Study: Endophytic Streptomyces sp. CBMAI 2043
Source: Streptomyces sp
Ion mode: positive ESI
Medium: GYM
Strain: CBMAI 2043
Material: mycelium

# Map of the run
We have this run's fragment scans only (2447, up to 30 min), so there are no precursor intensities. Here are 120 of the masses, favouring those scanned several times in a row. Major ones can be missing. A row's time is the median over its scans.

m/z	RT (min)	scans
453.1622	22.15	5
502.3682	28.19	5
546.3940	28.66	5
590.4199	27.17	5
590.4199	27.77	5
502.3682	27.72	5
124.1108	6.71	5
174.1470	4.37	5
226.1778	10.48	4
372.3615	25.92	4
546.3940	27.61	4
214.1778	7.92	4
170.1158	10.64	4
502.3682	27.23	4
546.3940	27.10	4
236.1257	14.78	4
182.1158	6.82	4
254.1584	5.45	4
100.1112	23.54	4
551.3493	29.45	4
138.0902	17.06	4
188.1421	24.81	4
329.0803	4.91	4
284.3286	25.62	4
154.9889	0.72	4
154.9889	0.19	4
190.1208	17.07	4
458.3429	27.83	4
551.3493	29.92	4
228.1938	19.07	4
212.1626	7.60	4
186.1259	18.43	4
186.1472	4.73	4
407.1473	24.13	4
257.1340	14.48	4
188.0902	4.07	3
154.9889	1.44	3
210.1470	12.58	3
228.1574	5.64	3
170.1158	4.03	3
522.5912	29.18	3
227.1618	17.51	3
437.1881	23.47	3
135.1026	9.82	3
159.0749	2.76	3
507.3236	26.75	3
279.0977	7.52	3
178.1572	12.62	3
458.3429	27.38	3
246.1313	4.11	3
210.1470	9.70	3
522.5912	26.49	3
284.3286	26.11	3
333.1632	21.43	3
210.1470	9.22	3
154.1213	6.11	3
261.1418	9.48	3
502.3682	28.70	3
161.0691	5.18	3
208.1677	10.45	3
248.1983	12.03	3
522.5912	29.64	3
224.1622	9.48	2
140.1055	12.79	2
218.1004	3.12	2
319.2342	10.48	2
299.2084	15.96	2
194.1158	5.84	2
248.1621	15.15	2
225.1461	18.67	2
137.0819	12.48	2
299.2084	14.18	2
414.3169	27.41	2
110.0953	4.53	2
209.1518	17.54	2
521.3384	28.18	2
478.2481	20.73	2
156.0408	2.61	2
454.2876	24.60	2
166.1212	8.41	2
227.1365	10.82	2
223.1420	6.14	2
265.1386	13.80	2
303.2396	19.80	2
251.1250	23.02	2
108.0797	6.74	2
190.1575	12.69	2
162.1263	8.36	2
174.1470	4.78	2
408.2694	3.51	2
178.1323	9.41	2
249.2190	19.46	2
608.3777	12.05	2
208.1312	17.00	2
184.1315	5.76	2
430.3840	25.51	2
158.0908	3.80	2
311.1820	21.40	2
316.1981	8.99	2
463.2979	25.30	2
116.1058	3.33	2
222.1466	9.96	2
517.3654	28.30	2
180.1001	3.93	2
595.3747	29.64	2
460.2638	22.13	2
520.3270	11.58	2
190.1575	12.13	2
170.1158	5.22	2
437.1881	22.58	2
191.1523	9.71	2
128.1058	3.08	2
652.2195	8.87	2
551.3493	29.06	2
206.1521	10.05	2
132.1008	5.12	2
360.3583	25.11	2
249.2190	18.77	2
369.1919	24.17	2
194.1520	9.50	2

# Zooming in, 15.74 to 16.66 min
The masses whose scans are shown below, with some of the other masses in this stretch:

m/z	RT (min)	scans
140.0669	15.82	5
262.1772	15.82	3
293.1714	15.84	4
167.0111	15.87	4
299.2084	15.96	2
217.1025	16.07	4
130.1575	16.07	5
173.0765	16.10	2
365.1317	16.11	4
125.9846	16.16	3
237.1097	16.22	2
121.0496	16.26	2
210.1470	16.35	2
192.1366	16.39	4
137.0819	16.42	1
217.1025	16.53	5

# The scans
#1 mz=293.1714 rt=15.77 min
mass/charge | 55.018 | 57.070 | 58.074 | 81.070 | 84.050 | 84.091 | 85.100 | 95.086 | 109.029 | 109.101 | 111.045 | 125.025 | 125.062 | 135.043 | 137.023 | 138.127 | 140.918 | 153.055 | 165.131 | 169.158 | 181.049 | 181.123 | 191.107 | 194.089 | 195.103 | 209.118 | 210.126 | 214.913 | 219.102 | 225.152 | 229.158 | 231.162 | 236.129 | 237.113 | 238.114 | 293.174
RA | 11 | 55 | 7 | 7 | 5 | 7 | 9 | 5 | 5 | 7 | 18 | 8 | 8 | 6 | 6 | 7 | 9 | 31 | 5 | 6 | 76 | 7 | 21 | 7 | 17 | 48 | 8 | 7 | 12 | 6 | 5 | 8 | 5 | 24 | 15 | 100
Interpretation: Tentative composition C17H25O4+. This scan alone may not settle the call.
Peaks:
  55.018 C3H3O+
  57.070 C4H9+
  81.070 C6H9+
  95.086 C7H11+
  109.029 C6H5O2+
  109.101 C8H13+
  137.023 C7H5O3+
  153.055 C8H9O3+
  169.158 C11H21O+
  181.049 C9H9O4+
  181.123 C11H17O2+
  191.107 C12H15O2+
  209.118 C12H17O3+ (C5H8O lost)
  210.126 C12H18O3+•
  219.102 C13H15O3+ (C4H10O lost)
  229.158 C16H21O+ (CH2O2 + H2O lost)
  237.113 C13H17O4+ (C4H8 lost)
  293.174 C17H25O4+ (precursor)

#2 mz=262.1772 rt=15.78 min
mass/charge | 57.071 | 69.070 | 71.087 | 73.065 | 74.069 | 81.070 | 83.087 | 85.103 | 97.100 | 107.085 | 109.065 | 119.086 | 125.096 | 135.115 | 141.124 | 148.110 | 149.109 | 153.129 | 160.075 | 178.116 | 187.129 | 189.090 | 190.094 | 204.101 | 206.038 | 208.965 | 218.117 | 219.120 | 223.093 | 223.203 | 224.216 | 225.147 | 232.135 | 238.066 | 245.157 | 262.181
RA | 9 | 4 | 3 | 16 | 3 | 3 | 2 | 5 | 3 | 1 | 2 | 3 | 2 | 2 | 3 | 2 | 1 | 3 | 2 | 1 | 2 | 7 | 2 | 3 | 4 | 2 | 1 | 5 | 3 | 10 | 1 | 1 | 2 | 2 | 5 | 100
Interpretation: Tentative composition C16H24NO2+.

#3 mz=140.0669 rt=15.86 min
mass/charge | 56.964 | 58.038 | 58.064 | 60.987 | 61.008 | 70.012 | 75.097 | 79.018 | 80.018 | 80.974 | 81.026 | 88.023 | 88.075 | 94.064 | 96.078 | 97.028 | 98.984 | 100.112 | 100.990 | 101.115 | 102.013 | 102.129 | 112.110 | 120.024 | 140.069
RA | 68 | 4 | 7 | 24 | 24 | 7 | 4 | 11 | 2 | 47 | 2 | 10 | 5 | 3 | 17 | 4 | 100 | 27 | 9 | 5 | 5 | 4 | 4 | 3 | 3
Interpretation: Precursor loses CO2 to 96.078. No formula scored well. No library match.

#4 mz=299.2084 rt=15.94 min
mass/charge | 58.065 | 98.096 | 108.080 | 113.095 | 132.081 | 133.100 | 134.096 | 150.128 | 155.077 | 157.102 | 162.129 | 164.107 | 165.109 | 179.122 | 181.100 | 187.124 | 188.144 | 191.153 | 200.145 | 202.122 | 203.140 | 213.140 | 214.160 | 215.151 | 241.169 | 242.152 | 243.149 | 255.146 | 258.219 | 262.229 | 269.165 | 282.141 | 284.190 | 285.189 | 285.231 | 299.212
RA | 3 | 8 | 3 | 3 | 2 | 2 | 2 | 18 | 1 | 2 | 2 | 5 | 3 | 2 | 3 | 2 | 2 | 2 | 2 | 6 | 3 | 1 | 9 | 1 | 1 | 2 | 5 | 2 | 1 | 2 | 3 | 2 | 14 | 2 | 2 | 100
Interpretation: Precursor loses C4H8 to 243.149. Small ions: 164.107 C10H14NO+, 162.129 C11H16N+, 150.128 C10H16N+, 134.096 C9H12N+, 132.081 C9H10N+, 108.080 C7H10N+, 98.096 C6H12N+, 58.065 C3H8N+. Candidate ion formulas, none certain: C19H27N2O+ 0.40. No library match.

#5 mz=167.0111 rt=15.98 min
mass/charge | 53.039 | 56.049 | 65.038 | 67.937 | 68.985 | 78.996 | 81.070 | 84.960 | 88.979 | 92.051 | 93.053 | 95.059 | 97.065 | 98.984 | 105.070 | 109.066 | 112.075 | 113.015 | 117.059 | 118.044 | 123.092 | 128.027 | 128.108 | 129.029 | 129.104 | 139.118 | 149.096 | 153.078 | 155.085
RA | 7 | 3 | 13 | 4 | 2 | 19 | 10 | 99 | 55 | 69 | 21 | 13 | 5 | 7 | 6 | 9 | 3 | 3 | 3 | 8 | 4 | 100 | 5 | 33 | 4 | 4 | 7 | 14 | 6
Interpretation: Small ions: 53.039 C4H5+. No formula scored well. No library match.

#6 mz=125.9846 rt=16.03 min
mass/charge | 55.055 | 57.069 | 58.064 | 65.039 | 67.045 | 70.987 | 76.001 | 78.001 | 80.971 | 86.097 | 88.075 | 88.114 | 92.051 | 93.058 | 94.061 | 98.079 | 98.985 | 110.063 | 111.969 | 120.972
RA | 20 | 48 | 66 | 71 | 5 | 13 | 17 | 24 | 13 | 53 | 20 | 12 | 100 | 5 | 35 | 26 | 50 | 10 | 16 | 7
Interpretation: No formula scored well. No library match.

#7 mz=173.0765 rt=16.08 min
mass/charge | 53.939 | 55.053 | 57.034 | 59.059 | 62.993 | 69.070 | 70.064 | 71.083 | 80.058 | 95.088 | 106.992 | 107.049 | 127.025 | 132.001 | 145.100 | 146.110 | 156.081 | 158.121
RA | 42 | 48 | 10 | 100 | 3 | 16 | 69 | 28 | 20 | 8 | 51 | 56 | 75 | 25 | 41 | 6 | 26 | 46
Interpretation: Small ions: 57.034 C3H5O+. No formula scored well. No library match.

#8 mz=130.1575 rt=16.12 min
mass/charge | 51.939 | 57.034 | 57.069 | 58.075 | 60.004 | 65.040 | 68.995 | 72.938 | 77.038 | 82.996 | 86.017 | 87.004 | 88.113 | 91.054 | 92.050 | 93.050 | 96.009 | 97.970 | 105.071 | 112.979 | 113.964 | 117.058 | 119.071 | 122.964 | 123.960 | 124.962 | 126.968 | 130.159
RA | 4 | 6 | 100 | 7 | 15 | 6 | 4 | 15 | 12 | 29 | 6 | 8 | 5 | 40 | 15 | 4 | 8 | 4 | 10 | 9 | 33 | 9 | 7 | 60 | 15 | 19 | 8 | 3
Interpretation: Tentative composition C8H20N+. Much of the strong signal is not assigned to this ion.

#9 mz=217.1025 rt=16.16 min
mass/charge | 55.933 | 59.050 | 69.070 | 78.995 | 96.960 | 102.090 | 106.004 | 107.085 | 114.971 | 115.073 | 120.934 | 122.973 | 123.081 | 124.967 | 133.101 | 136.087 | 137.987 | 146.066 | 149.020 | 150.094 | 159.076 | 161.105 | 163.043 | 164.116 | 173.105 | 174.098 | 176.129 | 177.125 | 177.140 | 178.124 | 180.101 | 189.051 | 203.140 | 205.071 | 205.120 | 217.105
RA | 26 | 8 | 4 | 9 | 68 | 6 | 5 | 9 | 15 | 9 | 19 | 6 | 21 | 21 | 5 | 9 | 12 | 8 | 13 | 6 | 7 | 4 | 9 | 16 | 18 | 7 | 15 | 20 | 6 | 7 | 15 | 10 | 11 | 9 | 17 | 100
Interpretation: Precursor loses HNCO to 174.098. Small ions: 123.081 C8H11O+. No formula scored well. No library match.

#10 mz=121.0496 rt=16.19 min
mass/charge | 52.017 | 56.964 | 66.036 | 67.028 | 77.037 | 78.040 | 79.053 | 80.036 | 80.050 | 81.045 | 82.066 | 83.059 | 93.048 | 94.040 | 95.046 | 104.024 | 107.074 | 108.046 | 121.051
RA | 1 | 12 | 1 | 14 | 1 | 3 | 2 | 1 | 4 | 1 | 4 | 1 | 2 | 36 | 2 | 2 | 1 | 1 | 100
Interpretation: Likely formula C5H4N4 ([M+H]+, ion C5H5N4+). This scan alone may not settle the call.
Peaks:
  67.028 C3H3N2+ (C2H2N2 lost)
  94.040 C4H4N3+ (HCN lost)
  121.051 C5H5N4+ (precursor)
Structure candidates for C5H4N4 [M+H]+, most likely first:
  Purine, c1ncc2nc[nH]c2n1: 0.34
  1H-pyrrolo[2,3-d]imidazol-5-imine, N=C1C=c2[nH]cnc2=N1: 0.05
  2-(1H-azirin-2-yl)-1,3,5-triazine, C1=C(c2ncncn2)N1: 0.04
  2,4,7,8-tetrazabicyclo[4.2.1]nona-1(8),2,4,6(9)-tetraene, C1=NC=Nc2cc1[nH]n2: 0.03
  not listed: 0.54

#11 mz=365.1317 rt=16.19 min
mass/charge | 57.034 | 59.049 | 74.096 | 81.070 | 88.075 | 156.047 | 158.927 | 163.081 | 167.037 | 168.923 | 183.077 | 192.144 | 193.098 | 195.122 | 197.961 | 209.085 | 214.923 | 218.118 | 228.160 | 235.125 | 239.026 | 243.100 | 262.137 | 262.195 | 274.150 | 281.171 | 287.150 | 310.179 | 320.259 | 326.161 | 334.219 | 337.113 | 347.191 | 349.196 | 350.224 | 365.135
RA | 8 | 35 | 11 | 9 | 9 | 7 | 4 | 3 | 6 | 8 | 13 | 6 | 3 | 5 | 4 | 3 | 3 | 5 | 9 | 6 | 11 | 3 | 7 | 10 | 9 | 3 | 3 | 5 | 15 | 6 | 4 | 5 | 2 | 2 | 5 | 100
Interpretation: Tentative composition C20H22NaO5+. This scan alone may not settle the call.

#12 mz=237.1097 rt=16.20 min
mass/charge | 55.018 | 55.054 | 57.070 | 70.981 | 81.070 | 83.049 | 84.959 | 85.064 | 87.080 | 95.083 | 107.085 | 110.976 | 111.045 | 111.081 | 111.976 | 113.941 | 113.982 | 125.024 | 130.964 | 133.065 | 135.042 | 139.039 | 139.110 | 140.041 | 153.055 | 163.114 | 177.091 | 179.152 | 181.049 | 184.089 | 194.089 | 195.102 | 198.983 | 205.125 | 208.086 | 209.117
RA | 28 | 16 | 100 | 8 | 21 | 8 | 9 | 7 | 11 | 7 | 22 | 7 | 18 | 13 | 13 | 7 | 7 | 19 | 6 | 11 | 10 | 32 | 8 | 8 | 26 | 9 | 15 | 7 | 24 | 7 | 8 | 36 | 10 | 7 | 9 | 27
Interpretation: Likely formula C13H16O4 ([M+H]+, ion C13H17O4+).
Peaks:
  55.018 C3H3O+
  55.054 C4H7+
  57.070 C4H9+
  81.070 C6H9+
  83.049 C5H7O+
  85.064 C5H9O+
  87.080 C5H11O+
  107.085 C8H11+
  111.045 C6H7O2+
  111.081 C7H11O+
  125.024 C6H5O3+
  133.065 C9H9O+
  139.039 C7H7O3+ (C6H10O lost)
  153.055 C8H9O3+ (C5H8O lost)
  177.091 C11H13O2+ (C2H4O2 lost)
  195.102 C11H15O3+ (C2H2O lost)
  209.117 C12H17O3+ (CO lost)

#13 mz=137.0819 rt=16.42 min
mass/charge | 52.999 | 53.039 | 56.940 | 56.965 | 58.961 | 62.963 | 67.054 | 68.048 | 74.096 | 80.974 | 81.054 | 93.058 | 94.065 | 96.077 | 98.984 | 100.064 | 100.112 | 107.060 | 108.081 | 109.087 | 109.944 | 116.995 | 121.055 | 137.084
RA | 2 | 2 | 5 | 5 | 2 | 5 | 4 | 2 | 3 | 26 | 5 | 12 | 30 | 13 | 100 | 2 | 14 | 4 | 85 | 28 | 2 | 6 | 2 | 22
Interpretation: Small ions: 108.081 C7H10N+, 94.065 C6H8N+. No formula scored well. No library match.

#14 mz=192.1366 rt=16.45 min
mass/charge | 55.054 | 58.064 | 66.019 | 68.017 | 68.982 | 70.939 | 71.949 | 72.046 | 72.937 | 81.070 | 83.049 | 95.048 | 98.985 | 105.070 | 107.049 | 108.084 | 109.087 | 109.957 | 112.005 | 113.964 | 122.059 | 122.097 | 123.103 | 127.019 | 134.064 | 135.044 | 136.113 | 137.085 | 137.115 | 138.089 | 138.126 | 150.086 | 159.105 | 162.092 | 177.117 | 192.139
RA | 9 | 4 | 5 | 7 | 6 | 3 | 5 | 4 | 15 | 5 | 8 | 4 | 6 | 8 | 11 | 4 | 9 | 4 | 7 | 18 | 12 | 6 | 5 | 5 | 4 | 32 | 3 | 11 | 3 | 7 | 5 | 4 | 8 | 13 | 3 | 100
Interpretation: Tentative composition C12H18NO+.

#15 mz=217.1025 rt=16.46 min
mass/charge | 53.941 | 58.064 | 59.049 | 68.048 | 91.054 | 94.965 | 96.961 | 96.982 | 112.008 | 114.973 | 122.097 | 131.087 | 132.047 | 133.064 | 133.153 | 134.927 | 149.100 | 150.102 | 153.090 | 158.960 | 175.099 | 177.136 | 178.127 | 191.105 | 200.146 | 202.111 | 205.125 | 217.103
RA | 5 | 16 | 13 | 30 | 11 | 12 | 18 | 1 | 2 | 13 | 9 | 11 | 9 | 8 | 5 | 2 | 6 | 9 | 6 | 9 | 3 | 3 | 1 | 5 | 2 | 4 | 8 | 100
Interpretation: Small ions: 122.097 C8H12N+, 91.054 C7H7+, 59.049 C3H7O+. Often a marker: 91.054 (benzyl or tropylium); isomers are possible. No formula scored well. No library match.

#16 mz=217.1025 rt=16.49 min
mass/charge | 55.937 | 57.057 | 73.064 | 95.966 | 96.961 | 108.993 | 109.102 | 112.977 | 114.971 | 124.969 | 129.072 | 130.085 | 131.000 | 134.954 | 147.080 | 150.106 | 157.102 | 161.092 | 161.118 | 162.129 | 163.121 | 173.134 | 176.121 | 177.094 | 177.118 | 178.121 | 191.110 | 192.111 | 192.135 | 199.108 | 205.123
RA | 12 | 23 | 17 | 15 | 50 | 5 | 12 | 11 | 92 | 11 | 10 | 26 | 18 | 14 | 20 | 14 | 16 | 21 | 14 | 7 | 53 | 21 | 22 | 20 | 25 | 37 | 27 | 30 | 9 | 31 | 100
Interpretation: No formula scored well. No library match.

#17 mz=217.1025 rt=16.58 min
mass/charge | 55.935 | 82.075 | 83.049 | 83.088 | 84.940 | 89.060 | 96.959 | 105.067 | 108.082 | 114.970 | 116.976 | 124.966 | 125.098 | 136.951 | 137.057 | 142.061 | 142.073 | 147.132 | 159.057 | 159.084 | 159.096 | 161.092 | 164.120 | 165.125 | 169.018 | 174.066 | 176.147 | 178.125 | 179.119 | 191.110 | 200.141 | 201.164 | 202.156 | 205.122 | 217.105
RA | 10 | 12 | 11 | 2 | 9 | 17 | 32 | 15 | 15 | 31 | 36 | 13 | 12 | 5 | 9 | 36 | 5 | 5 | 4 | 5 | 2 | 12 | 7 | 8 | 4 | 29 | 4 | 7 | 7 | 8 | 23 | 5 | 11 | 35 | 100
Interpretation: Precursor loses C2H5NO2 to 142.073. Small ions: 142.061 C5H8N3O2+, 89.060 C4H9O2+. Often a marker: 89.060 (polyethylene glycol unit); isomers are possible. No formula scored well. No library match.

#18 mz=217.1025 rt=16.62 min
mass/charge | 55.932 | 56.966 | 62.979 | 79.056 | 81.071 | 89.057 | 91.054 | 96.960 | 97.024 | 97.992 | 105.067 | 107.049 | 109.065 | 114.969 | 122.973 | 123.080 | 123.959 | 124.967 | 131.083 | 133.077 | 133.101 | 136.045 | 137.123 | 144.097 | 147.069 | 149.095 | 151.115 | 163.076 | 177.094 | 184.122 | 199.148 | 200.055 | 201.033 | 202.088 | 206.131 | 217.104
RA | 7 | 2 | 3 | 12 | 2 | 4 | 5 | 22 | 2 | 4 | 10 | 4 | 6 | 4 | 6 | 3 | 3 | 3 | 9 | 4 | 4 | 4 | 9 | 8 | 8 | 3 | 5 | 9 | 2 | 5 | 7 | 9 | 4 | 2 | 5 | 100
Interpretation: Small ions: 109.065 C7H9O+, 81.071 C6H9+. No formula scored well. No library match.

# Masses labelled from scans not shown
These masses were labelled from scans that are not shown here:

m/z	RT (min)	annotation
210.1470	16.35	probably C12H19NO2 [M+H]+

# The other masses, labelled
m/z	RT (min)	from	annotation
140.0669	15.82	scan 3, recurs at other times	unlabelled (perhaps background, or a peak's tail)
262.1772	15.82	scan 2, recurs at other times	tentatively C16H24NO2+ (perhaps background, or a peak's tail)
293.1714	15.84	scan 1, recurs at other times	tentatively C17H25O4+ (perhaps background, or a peak's tail)
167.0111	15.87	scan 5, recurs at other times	unlabelled (perhaps background, or a peak's tail)
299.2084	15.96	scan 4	unlabelled
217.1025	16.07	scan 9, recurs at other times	unlabelled (perhaps background, or a peak's tail)
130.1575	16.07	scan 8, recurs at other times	tentatively C8H20N+ (the spectrum may be mixed) (perhaps background, or a peak's tail)
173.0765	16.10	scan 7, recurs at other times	unlabelled (perhaps background, or a peak's tail)
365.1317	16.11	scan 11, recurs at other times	tentatively C20H22NaO5+ (perhaps background, or a peak's tail)
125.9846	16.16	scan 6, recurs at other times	unlabelled (perhaps background, or a peak's tail)
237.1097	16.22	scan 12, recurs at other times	probably C13H16O4 [M+H]+ (perhaps background, or a peak's tail)
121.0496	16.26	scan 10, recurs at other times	probably C5H4N4 [M+H]+ (perhaps background, or a peak's tail)
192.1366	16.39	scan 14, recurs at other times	tentatively C12H18NO+ (perhaps background, or a peak's tail)
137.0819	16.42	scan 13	unlabelled
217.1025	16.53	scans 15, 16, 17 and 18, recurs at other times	unlabelled (perhaps background, or a peak's tail)